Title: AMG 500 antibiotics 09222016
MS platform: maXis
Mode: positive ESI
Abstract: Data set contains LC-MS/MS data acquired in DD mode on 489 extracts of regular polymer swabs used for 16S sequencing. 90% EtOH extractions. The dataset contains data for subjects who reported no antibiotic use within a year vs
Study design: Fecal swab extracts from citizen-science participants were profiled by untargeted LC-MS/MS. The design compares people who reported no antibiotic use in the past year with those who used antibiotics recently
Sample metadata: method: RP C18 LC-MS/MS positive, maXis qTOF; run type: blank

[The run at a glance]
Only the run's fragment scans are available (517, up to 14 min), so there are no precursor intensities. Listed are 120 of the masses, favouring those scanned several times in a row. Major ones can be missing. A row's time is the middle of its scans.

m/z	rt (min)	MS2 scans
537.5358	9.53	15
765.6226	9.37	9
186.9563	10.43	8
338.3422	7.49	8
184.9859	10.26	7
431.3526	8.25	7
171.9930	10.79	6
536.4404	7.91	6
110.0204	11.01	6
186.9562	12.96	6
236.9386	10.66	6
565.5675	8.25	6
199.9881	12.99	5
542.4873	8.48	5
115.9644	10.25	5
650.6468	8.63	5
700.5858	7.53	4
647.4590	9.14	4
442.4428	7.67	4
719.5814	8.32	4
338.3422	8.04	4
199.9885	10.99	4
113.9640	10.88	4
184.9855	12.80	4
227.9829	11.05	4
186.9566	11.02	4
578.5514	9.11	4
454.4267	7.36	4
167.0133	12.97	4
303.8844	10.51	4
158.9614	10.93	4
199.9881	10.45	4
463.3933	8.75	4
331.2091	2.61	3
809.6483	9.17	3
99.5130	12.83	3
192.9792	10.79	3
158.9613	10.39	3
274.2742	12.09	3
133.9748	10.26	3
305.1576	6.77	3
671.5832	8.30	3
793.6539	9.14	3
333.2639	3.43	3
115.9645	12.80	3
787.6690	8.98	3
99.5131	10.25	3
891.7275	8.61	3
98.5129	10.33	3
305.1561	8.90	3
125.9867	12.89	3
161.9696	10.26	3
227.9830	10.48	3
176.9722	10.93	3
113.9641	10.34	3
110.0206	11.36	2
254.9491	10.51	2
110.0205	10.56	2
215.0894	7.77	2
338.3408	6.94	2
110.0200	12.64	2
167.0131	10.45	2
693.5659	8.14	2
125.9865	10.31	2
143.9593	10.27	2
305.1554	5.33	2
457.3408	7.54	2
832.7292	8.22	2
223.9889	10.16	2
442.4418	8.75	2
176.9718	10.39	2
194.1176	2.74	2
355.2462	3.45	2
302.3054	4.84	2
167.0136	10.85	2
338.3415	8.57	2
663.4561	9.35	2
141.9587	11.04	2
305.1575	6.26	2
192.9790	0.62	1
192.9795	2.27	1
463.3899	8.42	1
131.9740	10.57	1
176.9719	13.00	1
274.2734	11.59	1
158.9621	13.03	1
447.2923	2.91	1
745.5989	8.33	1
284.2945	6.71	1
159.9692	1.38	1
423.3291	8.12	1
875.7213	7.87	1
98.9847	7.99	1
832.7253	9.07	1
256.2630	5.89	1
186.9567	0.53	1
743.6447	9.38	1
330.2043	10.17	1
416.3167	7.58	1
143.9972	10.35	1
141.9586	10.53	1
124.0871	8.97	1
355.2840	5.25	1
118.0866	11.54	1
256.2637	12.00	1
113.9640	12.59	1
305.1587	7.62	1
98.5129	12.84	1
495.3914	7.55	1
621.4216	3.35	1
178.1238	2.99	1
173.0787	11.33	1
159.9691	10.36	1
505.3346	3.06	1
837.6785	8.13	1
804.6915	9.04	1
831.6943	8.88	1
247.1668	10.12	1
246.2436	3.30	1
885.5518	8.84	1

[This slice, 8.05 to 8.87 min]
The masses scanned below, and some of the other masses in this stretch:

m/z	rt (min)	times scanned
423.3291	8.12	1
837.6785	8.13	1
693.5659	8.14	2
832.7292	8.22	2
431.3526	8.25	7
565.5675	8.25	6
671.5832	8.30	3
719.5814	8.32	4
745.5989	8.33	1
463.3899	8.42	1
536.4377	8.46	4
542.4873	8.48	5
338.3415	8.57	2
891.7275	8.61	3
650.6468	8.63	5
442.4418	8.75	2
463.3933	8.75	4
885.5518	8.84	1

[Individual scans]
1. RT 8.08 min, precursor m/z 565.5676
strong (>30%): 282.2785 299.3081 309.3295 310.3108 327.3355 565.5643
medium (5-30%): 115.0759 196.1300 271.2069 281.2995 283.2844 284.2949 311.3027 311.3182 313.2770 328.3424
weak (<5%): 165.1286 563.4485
[M+H]+ of C36H72N2O2; probably N-[2-(hexadecanoylamino)ethyl]octadecanamide, CCCCCCCCCCCCCCCCCC(=O)NCCNC(=O)CCCCCCCCCCCCCCC or a near isomer. (p = 0.71).
Assigned peaks:
  115.0759 C6H11O2+
  282.2785 C18H36NO+
  284.2949 C18H38NO+
  310.3108 C20H40NO+
  327.3355 C20H43N2O+
  565.5643 C36H73N2O2+ (precursor)

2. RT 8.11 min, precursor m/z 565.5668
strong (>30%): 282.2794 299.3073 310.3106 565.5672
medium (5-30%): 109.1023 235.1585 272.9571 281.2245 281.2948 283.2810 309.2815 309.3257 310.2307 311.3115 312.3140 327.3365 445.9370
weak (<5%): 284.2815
[M+H]+ of C36H72N2O2; probably N-[2-(hexadecanoylamino)ethyl]octadecanamide, CCCCCCCCCCCCCCCCCC(=O)NCCNC(=O)CCCCCCCCCCCCCCC or a near isomer. (p = 0.75). Class: Fatty Acyls.
Assigned peaks:
  281.2948 C18H37N2+
  282.2794 C18H36NO+
  299.3073 C18H39N2O+
  309.3257 C20H41N2+
  310.3106 C20H40NO+
  327.3365 C20H43N2O+
  565.5672 C36H73N2O2+ (precursor)

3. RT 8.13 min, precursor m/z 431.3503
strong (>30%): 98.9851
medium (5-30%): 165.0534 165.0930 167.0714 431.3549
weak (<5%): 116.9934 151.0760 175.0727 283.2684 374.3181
Ion formula probably C28H47O3+. This scan alone may not settle the call. Much of the strong signal is not assigned to this ion.

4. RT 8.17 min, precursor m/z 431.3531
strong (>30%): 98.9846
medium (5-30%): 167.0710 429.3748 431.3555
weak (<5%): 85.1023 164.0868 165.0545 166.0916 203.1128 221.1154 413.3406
Ion formula C28H47O3+; adduct and structure open. This scan alone may not settle the call. Much of the strong signal is not assigned to this ion.

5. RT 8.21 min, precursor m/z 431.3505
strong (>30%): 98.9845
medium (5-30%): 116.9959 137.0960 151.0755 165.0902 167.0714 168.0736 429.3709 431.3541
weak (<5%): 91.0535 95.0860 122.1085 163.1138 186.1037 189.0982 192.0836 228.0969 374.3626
Ion formula probably C28H47O3+. This scan alone may not settle the call. Much of the strong signal is not assigned to this ion.

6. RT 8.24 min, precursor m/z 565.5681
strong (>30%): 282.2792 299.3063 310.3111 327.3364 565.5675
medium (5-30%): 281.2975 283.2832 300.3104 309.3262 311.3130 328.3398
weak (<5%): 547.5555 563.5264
[M+H]+ of C36H72N2O2; probably N-[2-(hexadecanoylamino)ethyl]octadecanamide, CCCCCCCCCCCCCCCCCC(=O)NCCNC(=O)CCCCCCCCCCCCCCC or a near isomer. (p = 0.73). Class: Fatty Acyls.
Assigned peaks:
  282.2792 C18H36NO+
  299.3063 C18H39N2O+
  309.3262 C20H41N2+
  310.3111 C20H40NO+
  327.3364 C20H43N2O+
  565.5675 C36H73N2O2+ (precursor)

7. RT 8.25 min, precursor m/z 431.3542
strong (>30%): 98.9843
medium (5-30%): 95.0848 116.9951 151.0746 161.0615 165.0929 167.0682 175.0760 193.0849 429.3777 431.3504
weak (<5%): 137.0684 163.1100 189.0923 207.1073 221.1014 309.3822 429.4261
Ion formula probably C28H47O3+. This scan alone may not settle the call. Much of the strong signal is not assigned to this ion.

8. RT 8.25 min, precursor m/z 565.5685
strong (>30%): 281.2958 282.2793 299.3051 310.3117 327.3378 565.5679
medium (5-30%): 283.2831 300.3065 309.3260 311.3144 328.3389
[M+H]+ of C36H72N2O2; probably N-[2-(hexadecanoylamino)ethyl]octadecanamide, CCCCCCCCCCCCCCCCCC(=O)NCCNC(=O)CCCCCCCCCCCCCCC or a near isomer. (p = 0.73).
Assigned peaks:
  281.2958 C18H37N2+
  282.2793 C18H36NO+
  299.3051 C18H39N2O+
  309.3260 C20H41N2+
  310.3117 C20H40NO+
  327.3378 C20H43N2O+
  565.5679 C36H73N2O2+ (precursor)

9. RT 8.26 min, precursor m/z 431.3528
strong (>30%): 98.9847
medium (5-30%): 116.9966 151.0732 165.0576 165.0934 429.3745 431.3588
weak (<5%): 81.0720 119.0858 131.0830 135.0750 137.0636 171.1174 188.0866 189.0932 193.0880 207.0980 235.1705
Ion formula probably C28H47O3+. This scan alone may not settle the call. Much of the strong signal is not assigned to this ion.

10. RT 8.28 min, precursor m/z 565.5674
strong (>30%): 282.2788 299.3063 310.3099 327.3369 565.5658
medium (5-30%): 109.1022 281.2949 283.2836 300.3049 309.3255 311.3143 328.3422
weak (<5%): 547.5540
[M+H]+ of C36H72N2O2; probably N-[2-(hexadecanoylamino)ethyl]octadecanamide, CCCCCCCCCCCCCCCCCC(=O)NCCNC(=O)CCCCCCCCCCCCCCC or a near isomer. (p = 0.73). Class: Fatty Acyls.
Assigned peaks:
  281.2949 C18H37N2+
  282.2788 C18H36NO+
  299.3063 C18H39N2O+
  309.3255 C20H41N2+
  310.3099 C20H40NO+
  327.3369 C20H43N2O+
  565.5658 C36H73N2O2+ (precursor)

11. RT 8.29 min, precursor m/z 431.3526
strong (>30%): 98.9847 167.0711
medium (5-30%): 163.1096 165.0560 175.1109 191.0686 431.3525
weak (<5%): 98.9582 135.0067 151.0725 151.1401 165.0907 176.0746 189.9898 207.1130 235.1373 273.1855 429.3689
Ion formula C28H47O3+; adduct and structure open. This scan alone may not settle the call. Much of the strong signal is not assigned to this ion.

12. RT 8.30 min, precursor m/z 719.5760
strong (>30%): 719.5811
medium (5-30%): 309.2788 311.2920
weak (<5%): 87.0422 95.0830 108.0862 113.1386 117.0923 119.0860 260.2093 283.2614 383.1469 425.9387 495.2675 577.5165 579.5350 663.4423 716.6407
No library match. Formula: undetermined.

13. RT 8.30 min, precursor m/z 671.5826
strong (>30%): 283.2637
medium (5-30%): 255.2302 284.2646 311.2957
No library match. Ranked ion formulas (unconfirmed): C40H79O7+ 0.74. Top candidate: [M+H]+ of C40H78O7. If C40H79O7+: fragments: 311.2957 C20H39O2+, 283.2637 C18H35O2+, 255.2302 C16H31O2+.

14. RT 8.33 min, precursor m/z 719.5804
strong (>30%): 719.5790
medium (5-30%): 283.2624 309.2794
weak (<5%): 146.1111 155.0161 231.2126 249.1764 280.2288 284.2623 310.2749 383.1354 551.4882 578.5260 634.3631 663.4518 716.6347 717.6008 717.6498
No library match. Formula: undetermined.

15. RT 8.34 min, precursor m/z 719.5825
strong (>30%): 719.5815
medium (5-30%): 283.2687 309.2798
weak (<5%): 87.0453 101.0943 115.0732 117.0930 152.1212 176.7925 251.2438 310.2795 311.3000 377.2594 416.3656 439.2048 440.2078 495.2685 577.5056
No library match. Formula: undetermined.

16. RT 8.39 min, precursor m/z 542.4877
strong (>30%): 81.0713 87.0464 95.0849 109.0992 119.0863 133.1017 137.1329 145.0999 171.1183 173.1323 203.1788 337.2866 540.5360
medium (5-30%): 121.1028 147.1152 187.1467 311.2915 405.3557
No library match. Formula: undetermined.

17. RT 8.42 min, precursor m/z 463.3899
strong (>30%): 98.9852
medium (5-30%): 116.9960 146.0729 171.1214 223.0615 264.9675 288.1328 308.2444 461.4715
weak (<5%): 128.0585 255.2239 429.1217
Ion formula probably C26H56O4P+. This scan alone may not settle the call.

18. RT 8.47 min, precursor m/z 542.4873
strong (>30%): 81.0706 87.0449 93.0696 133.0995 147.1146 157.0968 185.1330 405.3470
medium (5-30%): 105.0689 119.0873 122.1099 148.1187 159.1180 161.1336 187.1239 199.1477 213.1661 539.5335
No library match. Formula: undetermined.

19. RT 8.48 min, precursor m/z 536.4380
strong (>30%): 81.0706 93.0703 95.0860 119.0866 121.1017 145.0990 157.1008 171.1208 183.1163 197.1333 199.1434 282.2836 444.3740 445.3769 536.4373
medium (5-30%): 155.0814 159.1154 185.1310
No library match. Formula: undetermined.

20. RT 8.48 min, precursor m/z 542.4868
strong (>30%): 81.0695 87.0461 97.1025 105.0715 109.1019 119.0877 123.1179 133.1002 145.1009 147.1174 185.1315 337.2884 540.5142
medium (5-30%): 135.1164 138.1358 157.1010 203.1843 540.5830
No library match. Formula: undetermined.

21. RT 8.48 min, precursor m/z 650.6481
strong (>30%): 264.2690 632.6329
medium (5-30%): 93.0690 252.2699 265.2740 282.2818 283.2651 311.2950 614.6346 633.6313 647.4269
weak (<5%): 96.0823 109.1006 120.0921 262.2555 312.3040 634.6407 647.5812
Likely formula C42H83NO3 ([M+H]+, ion C42H84NO3+). This scan alone may not settle the call. (p = 0.74).
Assigned peaks:
  93.0690 C7H9+
  109.1006 C8H13+
  252.2699 C17H34N+
  264.2690 C18H34N+
  311.2950 C20H39O2+
  632.6329 C42H82NO2+ (H2O lost)

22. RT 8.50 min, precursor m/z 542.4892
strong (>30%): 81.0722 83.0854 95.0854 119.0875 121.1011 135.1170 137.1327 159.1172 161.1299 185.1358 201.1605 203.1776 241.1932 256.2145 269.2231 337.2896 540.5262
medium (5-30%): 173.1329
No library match. Formula: undetermined.

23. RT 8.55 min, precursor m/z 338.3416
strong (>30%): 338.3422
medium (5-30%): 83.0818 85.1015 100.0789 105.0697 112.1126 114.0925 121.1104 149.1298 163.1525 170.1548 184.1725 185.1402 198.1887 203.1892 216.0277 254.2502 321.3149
Likely formula C22H43NO ([M+H]+, ion C22H44NO+).

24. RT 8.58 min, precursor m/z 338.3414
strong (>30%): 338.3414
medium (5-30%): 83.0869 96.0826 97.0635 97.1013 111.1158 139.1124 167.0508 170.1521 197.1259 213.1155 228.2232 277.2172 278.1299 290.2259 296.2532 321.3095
Ion formula C22H44NO+; adduct and structure open. This scan alone may not settle the call.

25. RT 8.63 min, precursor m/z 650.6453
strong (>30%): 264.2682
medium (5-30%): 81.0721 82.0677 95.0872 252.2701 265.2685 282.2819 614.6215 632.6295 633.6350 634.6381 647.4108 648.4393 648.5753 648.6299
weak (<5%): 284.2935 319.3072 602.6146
Likely formula C42H83NO3 ([M+H]+, ion C42H84NO3+). (p = 0.83). Class: Sphingolipids.
Assigned peaks:
  264.2682 C18H34N+
  284.2935 C18H38NO+
  614.6215 C42H80NO+ (2 H2O lost)
  632.6295 C42H82NO2+ (H2O lost)

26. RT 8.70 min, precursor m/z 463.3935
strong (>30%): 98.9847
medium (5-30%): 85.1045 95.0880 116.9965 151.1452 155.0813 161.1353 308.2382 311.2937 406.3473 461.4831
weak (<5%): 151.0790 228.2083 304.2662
Ion formula probably C26H56O4P+. (p = 0.77).
Assigned peaks:
  98.9847 H4O4P+

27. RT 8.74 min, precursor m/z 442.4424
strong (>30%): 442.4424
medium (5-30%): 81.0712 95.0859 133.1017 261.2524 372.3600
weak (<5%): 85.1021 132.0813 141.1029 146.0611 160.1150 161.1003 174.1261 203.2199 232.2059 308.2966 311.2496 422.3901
Ion formula probably C31H56N+. This scan alone may not settle the call.

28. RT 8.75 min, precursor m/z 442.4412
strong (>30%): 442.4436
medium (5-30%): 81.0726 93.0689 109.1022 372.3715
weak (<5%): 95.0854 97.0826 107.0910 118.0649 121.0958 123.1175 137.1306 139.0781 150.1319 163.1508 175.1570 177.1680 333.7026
Ion formula probably C31H56N+.

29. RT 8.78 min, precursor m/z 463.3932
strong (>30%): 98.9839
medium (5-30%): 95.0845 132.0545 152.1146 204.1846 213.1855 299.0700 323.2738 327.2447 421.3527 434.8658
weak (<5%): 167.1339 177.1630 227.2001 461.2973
Ion formula probably C26H56O4P+. This scan alone may not settle the call. (p = 0.75).
Assigned peaks:
  95.0845 C7H11+
  98.9839 H4O4P+
  177.1630 C13H21+

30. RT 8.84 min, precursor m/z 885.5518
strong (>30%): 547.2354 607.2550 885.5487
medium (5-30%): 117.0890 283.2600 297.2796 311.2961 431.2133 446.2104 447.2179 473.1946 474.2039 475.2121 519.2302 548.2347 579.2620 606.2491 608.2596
Ion formula probably C55H73N4O6+. (p = 0.69). Class: Tetrapyrroles and derivatives. This scan alone may not settle the call.
Chance of each structure for C55H72N4O6 [M+H]+:
  Pheophytin-b, C=Cc1c(C)c2cc3nc(c4c5[nH]c(cc6nc(cc1[nH]2)C(C=O)=C6CC)c(C)c5C(=O)C4C(=O)OC)C(CCC(=O)OCC=C(C)CCCC(C)CCCC(C)CCCC(C)C)C3C: 0.13
  C=CC1=C(C)c2cc3[nH]c(c4c5nc(cc6[nH]c(cc1n2)c(C=O)c6CC)C(C)=C5C(=O)C4C(=O)OC)C(CCC(=O)OCC=C(C)CCCC(C)CCCC(C)CCCC(C)C)C3C: 0.07
  CCC1=C(C)c2cc3[nH]c(cc4nc(c5c6[nH]c(cc1n2)c(C)c6C(O)=C5C(=O)OC)C(CCC(=O)OCC=C(C)CCCC(C)CCCC(C)CCCC(C)C)=C4C)c(C)c3C(C)=O: 0.03
  not listed: 0.77
Assigned peaks:
  297.2796 C19H37O2+
  311.2961 C20H39O2+
  431.2133 C30H27N2O+
  446.2104 C31H28NO2+
  519.2302 C33H31N2O4+
  547.2354 C33H31N4O4+
  579.2620 C34H35N4O5+
  606.2491 C35H34N4O6+•
  607.2550 C35H35N4O6+
  885.5487 C55H73N4O6+ (precursor)

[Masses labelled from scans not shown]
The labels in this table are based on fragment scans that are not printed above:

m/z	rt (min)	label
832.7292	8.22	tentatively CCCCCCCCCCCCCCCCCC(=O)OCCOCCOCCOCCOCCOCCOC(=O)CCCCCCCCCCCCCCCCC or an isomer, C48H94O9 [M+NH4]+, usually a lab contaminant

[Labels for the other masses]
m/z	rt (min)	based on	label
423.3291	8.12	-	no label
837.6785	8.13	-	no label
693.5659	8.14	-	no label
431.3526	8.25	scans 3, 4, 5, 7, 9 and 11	tentatively C28H47O3+ (the spectrum may be mixed)
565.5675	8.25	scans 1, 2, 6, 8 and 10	likely N-[2-(hexadecanoylamino)ethyl]octadecanamide or an isomer, C36H72N2O2 [M+H]+, usually a lab contaminant
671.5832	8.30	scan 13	no label
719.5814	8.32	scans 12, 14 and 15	no label
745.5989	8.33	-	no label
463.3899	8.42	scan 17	tentatively C26H56O4P+
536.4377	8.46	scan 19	no label
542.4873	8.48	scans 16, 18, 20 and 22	no label
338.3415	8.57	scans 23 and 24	probably C22H43NO [M+H]+
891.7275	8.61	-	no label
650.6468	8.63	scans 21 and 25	probably C42H83NO3 [M+H]+
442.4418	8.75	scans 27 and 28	tentatively C31H56N+
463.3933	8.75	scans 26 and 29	tentatively C26H56O4P+
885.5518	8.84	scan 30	tentatively C55H73N4O6+